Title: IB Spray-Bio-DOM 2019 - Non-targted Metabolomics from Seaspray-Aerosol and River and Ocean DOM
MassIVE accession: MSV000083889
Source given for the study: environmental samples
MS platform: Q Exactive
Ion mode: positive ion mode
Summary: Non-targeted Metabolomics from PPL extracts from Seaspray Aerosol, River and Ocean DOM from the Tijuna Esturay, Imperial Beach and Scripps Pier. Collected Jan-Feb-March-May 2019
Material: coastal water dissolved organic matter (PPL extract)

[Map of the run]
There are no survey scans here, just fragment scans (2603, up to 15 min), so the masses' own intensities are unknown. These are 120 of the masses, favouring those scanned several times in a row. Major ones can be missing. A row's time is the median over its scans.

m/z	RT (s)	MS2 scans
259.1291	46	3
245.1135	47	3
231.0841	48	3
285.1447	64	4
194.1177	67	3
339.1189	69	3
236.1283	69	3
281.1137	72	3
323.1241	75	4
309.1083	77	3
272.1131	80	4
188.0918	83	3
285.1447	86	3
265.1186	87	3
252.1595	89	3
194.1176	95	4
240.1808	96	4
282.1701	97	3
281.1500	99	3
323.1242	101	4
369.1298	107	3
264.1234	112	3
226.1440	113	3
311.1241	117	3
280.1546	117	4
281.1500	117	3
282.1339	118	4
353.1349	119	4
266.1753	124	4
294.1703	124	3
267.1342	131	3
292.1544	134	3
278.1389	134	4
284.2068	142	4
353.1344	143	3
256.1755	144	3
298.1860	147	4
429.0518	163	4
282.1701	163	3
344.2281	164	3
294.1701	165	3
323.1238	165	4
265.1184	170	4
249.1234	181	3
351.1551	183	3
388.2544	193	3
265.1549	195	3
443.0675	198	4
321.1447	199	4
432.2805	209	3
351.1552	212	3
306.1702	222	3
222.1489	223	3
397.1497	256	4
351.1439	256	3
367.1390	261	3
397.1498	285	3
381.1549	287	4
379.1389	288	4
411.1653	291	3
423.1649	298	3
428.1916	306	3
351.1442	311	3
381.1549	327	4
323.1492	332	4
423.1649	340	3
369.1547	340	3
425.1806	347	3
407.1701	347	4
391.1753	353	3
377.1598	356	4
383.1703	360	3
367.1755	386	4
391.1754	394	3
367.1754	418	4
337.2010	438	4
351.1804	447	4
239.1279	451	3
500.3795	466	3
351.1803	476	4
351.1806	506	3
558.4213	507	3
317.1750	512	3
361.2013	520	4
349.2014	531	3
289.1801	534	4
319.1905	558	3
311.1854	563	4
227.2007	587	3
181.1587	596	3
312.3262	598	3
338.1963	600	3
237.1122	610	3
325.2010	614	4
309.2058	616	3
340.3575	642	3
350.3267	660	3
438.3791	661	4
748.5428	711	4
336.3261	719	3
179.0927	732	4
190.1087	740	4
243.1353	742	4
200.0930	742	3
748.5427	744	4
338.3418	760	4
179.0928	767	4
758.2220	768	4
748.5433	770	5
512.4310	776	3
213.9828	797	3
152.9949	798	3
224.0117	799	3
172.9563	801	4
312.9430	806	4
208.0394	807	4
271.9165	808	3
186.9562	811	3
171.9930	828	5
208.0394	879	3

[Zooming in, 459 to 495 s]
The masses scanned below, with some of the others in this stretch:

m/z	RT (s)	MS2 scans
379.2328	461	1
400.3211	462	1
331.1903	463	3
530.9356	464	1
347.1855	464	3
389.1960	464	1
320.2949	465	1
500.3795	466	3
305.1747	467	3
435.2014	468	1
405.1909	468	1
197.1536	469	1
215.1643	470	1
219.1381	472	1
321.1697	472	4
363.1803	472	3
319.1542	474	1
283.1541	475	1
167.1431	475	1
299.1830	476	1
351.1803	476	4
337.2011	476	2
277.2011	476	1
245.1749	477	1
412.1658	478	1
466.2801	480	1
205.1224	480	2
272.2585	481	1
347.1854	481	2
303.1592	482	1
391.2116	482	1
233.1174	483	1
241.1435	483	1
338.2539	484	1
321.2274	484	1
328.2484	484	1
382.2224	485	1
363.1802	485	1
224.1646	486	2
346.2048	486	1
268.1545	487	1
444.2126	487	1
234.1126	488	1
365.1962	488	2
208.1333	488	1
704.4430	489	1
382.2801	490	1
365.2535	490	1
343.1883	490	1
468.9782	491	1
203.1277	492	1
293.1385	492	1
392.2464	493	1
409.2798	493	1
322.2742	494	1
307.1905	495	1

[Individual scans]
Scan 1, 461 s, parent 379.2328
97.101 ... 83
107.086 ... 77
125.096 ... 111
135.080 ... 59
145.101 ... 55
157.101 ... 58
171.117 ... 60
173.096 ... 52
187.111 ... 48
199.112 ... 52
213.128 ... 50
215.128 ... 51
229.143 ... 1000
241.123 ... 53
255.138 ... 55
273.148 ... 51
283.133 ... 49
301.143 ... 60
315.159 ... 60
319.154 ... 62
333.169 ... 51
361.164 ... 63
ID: Tentatively O=C(O)CCCCCCCCC(=O)OCCOCCOCCOCCO or a related isomer (C18H34O8, [M+H]+).
Structure candidates for C18H34O8 [M+H]+, most likely first: O=C(O)CCCCCCCCC(=O)OCCOCCOCCOCCO, p=0.29; not listed, p=0.71

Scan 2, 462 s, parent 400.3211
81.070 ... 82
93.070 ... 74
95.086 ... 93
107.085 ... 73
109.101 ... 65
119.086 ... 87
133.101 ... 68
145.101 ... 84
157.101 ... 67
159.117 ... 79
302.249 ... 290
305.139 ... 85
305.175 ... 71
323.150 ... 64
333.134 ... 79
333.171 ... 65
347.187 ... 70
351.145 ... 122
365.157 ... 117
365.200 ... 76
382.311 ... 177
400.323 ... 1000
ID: Fragments: 382.311 C26H40NO+, 302.249 C20H32NO+. Tentative composition C26H42NO2+.

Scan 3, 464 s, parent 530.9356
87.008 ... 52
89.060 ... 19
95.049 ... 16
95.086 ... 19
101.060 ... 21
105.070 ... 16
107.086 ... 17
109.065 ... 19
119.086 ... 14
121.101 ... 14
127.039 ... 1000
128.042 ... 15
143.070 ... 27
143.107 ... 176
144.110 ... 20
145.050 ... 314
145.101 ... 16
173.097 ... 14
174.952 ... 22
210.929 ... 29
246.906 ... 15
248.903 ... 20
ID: By mass alone: 145.050 C6H9O4+, 143.107 C8H15O2+, 127.039 C6H7O3+, 87.008 C3H3O3+.

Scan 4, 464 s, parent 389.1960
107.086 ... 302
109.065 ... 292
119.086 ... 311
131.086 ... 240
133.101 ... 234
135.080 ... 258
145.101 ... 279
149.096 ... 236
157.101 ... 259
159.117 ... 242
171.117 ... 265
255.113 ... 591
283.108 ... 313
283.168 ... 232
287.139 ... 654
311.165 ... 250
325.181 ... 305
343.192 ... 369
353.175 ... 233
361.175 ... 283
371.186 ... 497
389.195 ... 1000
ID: Fragments: 371.186 C22H27O5+, 325.181 C21H25O3+, 145.101 C11H13+, 119.086 C9H11+, 109.065 C7H9O+, 107.086 C8H11+. Tentative composition C22H29O6+.

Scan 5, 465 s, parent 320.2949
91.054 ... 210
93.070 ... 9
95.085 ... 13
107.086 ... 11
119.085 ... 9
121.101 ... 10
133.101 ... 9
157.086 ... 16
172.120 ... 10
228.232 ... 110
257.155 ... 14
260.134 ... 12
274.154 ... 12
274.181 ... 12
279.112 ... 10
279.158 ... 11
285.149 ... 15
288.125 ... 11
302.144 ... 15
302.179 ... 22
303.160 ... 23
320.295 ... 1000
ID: Ion C21H38NO+, likely [M]+ of C21H38NO; structure open. Class: Benzene and substituted derivatives. A better scan would help confirm this.
Structure candidates for C21H38NO [M]+, most likely first: benzyl-(12-hydroxydodecyl)-dimethylazanium, C[N+](C)(CCCCCCCCCCCCO)Cc1ccccc1, p=0.43; benzyl-(2-hydroxydodecyl)-dimethylazanium, CCCCCCCCCCC(O)C[N+](C)(C)Cc1ccccc1, p=0.11; benzyl-(11-hydroxydodecyl)-dimethylazanium, CC(O)CCCCCCCCCC[N+](C)(C)Cc1ccccc1, p=0.09; not listed, p=0.37

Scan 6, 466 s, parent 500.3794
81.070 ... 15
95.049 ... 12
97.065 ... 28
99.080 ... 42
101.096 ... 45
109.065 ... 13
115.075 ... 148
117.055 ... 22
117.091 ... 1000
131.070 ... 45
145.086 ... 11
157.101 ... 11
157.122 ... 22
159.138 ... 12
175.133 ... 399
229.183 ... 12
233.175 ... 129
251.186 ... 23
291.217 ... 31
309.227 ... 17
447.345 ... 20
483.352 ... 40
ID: Likely PPG (8), CC(O)COC(C)COC(C)COC(C)COC(C)COC(C)COC(C)COC(C)CO (C24H50O9, [M+NH4]+). Class: Organooxygen compounds.
Structure candidates for C24H50O9 [M+NH4]+, most likely first: PPG (8), CC(O)COC(C)COC(C)COC(C)COC(C)COC(C)COC(C)COC(C)CO, p=0.77; OCCCOCCCOCCCOCCCOCCCOCCCOCCCOCCCO, p=0.05; CC(O)COC(C)COC(C)COC(C)COCC(C)OCC(C)OCC(C)OCC(C)O, p=0.04; not listed, p=0.14

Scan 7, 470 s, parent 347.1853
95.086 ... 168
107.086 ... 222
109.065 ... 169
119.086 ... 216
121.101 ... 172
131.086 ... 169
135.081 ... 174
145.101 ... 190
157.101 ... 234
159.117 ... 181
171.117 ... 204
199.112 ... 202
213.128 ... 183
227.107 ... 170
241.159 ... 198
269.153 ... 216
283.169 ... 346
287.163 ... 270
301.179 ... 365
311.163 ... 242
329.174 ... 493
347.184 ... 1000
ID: The ion is C20H27O5+.

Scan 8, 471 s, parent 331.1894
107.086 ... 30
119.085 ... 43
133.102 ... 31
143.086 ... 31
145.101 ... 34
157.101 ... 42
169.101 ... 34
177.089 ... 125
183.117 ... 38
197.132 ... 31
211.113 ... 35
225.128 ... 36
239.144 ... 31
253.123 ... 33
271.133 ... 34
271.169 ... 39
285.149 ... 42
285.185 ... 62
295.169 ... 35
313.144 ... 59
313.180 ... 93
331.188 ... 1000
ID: Mass differences fit H2O to 313.180, 2 H2O to 295.169, CH2O2 to 285.185, C2H4O2 to 271.169. By mass alone: 169.101 C13H13+, 157.101 C12H13+, 145.101 C11H13+, 143.086 C11H11+, 119.085 C9H11+.

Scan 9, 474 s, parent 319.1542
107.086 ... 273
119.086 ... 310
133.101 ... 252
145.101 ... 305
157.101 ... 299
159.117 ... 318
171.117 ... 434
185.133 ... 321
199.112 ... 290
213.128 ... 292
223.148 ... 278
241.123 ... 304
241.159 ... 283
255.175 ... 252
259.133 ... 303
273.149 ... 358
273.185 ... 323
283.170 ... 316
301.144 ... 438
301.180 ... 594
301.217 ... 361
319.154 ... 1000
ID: The ion is C18H23O5+.

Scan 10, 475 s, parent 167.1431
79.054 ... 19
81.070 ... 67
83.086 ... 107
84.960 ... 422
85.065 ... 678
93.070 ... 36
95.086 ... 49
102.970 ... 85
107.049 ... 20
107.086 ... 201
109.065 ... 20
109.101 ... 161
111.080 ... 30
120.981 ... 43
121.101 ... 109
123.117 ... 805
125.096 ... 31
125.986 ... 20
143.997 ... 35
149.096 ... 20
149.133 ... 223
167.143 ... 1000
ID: The ion is C11H19O+.
Structure candidates for C11H18O [M+H]+, most likely first: 2,6,6-Trimethyl-1-cyclohexene-1-acetaldehyde, CC1=C(CC=O)C(C)(C)CCC1, p=0.24; not listed, p=0.76

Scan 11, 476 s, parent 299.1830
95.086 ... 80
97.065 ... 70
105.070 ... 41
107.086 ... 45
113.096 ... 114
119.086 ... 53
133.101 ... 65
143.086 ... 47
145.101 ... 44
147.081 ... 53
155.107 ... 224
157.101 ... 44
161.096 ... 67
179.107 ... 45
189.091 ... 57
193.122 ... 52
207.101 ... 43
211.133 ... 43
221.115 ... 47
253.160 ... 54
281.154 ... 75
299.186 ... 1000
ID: Formula candidates: C14H28NaO5+, score 0.09. By mass alone: 133.101 C10H13+, 119.086 C9H11+, 113.096 C7H13O+, 97.065 C6H9O+, 95.086 C7H11+.

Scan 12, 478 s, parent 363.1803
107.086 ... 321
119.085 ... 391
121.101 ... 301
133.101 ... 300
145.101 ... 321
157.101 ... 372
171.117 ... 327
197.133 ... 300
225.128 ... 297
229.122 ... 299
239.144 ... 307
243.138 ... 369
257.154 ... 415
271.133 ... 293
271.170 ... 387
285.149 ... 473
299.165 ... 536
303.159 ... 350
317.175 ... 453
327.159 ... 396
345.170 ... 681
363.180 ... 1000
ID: Peaks explained: 345.170 C20H25O5+, 299.165 C19H23O3+, 285.149 C18H21O3+. Ion C20H27O6+, likely [M+H]+ of C20H26O6; structure open.

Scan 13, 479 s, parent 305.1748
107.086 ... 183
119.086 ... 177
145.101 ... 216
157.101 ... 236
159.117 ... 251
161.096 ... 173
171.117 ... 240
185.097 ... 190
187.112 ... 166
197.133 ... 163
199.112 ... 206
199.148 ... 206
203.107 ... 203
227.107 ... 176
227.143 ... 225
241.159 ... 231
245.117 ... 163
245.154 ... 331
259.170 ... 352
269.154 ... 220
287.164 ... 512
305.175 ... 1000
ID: Peaks explained: 287.164 C18H23O3+, 259.170 C17H23O2+. The ion is C18H25O4+.

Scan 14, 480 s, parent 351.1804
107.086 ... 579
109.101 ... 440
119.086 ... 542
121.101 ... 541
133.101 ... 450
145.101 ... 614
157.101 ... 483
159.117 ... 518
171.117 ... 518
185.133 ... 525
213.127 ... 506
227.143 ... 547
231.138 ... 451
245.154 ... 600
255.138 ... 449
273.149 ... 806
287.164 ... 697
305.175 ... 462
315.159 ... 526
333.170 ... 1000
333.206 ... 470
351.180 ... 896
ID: Ion C19H27O6+, likely [M+H]+ of C19H26O6; structure open.

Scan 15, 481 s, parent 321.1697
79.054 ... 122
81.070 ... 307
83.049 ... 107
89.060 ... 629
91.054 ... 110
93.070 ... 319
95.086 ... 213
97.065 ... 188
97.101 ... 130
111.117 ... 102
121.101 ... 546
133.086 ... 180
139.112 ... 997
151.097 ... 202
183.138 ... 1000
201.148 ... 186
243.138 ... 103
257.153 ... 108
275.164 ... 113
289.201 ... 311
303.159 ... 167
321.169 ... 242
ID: Ion C18H25O5+, likely [M+H]+ of C18H24O5; structure open.

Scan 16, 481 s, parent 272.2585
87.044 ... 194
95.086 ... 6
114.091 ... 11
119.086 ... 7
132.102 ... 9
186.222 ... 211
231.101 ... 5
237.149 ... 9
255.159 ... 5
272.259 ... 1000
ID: Fragment formulas: 186.222 C12H28N+, 87.044 C4H7O2+. Likely 3-carboxypropyl-decyl-dimethylazanium, CCCCCCCCCC[N+](C)(C)CCCC(=O)O or a close isomer (C16H34NO2, [M]+). Class: Fatty Acyls.

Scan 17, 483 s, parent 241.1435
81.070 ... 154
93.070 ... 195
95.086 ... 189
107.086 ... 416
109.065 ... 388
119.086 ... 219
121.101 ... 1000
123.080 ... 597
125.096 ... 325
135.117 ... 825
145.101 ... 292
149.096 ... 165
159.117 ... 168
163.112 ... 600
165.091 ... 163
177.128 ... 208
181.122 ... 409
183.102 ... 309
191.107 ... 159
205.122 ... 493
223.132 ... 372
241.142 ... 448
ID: Assigned product ions: 205.122 C13H17O2+, 163.112 C11H15O+, 135.117 C10H15+, 123.080 C8H11O+, 121.101 C9H13+, 107.086 C8H11+. Ion C13H21O4+, likely [M+H]+ of C13H20O4; structure open.

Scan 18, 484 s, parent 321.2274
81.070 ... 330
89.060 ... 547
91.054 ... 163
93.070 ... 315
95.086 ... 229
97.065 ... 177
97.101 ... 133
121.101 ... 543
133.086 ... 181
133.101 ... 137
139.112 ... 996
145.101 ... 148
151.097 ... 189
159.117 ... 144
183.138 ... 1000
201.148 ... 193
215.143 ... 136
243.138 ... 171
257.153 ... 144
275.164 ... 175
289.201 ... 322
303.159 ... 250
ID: Ion C16H33O6+, likely [M+H]+ of C16H32O6; structure open.

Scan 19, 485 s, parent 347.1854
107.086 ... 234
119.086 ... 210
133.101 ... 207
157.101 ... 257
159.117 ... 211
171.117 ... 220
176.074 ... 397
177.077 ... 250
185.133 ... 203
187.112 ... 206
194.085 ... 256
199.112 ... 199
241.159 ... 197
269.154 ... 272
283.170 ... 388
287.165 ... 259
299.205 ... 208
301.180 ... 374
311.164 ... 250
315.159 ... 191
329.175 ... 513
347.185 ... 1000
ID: Peaks explained: 329.175 C20H25O4+, 301.180 C19H25O3+, 283.170 C19H23O2+, 269.154 C18H21O2+. The ion is C20H27O5+.

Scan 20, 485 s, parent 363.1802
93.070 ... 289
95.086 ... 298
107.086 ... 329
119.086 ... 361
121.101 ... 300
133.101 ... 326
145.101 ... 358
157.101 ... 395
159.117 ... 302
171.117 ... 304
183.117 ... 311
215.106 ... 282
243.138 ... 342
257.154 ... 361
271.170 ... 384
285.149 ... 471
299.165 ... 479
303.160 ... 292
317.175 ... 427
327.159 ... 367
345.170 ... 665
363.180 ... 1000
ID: Assigned ions: 345.170 C20H25O5+, 299.165 C19H23O3+, 285.149 C18H21O3+. Ion C20H27O6+, likely [M+H]+ of C20H26O6; structure open.

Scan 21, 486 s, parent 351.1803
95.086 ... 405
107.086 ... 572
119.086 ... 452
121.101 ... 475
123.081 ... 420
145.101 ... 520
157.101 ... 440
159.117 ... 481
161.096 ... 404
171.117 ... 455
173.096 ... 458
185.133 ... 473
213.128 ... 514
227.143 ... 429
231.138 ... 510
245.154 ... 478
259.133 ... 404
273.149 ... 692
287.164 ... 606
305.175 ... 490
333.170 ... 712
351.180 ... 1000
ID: Ion C19H27O6+, likely [M+H]+ of C19H26O6; structure open.

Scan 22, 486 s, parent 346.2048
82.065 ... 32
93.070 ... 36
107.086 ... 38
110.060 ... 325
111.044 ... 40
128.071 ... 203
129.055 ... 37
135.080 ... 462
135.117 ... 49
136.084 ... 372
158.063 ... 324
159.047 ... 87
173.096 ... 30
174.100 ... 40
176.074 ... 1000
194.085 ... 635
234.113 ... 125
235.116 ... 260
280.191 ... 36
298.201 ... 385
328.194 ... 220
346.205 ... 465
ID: Tentative composition C17H32NO4S+. A better scan would help confirm this.

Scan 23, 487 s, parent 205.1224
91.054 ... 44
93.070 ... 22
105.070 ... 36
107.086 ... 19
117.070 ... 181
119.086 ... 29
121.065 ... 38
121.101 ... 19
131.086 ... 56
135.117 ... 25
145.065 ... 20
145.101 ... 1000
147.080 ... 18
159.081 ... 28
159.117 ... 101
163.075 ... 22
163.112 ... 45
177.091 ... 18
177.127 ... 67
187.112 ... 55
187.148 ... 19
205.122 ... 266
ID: The ion is C13H17O2+.

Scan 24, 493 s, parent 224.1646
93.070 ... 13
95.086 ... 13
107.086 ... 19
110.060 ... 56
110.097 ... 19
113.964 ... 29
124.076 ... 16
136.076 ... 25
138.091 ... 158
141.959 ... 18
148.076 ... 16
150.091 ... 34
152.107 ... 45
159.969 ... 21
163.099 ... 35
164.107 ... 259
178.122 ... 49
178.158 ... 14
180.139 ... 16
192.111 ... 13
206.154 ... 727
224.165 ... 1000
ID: Fragment formulas: 206.154 C13H20NO+, 164.107 C10H14NO+, 138.091 C8H12NO+, 110.060 C6H8NO+. The ion is C13H22NO2+.

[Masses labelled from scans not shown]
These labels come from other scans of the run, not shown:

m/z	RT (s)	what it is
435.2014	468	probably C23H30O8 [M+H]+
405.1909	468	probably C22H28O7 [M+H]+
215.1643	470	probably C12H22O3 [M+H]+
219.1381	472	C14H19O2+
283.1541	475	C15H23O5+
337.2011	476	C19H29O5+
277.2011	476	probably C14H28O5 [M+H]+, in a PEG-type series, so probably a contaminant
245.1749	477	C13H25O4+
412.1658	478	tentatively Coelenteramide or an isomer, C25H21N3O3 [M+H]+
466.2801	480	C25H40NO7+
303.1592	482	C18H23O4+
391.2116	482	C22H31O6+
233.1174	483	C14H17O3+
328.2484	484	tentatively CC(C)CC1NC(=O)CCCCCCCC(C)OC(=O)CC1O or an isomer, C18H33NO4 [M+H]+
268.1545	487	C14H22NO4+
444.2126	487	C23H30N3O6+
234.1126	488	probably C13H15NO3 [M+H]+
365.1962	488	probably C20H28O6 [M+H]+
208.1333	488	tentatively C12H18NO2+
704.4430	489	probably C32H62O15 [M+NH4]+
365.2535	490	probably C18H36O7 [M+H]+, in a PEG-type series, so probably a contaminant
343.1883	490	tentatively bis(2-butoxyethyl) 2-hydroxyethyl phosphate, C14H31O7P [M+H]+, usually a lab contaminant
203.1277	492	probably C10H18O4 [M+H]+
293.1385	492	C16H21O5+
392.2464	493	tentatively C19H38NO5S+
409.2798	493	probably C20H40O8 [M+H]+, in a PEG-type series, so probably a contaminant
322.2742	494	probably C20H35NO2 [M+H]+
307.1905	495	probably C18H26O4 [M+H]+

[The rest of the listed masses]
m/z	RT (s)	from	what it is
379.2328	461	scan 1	tentatively O=C(O)CCCCCCCCC(=O)OCCOCCOCCOCCO or an isomer, C18H34O8 [M+H]+, usually a lab contaminant
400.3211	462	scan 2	tentatively C26H42NO2+
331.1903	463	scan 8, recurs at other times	no label (perhaps background, or a peak's tail)
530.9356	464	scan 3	no label
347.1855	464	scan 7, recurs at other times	C20H27O5+ (perhaps background, or a peak's tail)
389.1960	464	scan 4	tentatively C22H29O6+
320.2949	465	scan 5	probably C21H38NO [M]+
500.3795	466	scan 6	likely PPG (8), C24H50O9 [M+NH4]+, usually a lab contaminant
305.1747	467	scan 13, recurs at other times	C18H25O4+ (perhaps background, or a peak's tail)
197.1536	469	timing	probably [M+H-H2O]+ of the molecule that gives 215.1643 (C12H22O3)
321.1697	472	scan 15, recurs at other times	probably C18H24O5 [M+H]+ (perhaps background, or a peak's tail)
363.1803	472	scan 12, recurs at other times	probably C20H26O6 [M+H]+ (perhaps background, or a peak's tail)
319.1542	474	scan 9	C18H23O5+
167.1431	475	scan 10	C11H19O+
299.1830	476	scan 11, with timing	probably [M+Na]+ of the molecule that gives 277.2011 (C14H28O5), in a PEG-type series, so probably a contaminant
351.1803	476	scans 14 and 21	probably C19H26O6 [M+H]+
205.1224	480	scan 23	C13H17O2+
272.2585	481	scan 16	likely 3-carboxypropyl-decyl-dimethylazanium or an isomer, C16H34NO2 [M]+, usually a lab contaminant
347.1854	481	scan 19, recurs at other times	C20H27O5+ (perhaps background, or a peak's tail)
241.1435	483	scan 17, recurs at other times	probably C13H20O4 [M+H]+ (perhaps background, or a peak's tail)
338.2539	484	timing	probably [M+NH4]+ of the molecule that gives 321.2274 (C16H32O6), in a PEG-type series, so probably a contaminant
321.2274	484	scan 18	probably C16H32O6 [M+H]+, in a PEG-type series, so probably a contaminant
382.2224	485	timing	probably [M+NH4]+ of the molecule that gives 365.1962 (C20H28O6)
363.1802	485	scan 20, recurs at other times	probably C20H26O6 [M+H]+ (perhaps background, or a peak's tail)
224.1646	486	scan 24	C13H22NO2+
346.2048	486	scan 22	tentatively C17H32NO4S+
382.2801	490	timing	probably [M+NH4]+ of the molecule that gives 365.2535 (C18H36O7), in a PEG-type series, so probably a contaminant
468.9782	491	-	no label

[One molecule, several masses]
- At 470 s, 2 masses probably come from one molecule, C12H22O3: 215.1643 [M+H]+ and 197.1536 [M+H-H2O]+.
- At 476 s, 2 masses probably come from one molecule, C14H28O5, in a PEG-type series, so probably a contaminant: 277.2011 [M+H]+ and 299.1830 [M+Na]+.
- At 484 s, 2 masses probably come from one molecule, C16H32O6, in a PEG-type series, so probably a contaminant: 321.2274 [M+H]+ and 338.2539 [M+NH4]+.
- At 488 s, 2 masses probably come from one molecule, C20H28O6: 365.1962 [M+H]+ and 382.2224 [M+NH4]+.
- At 490 s, 2 masses probably come from one molecule, C18H36O7, in a PEG-type series, so probably a contaminant: 365.2535 [M+H]+ and 382.2801 [M+NH4]+.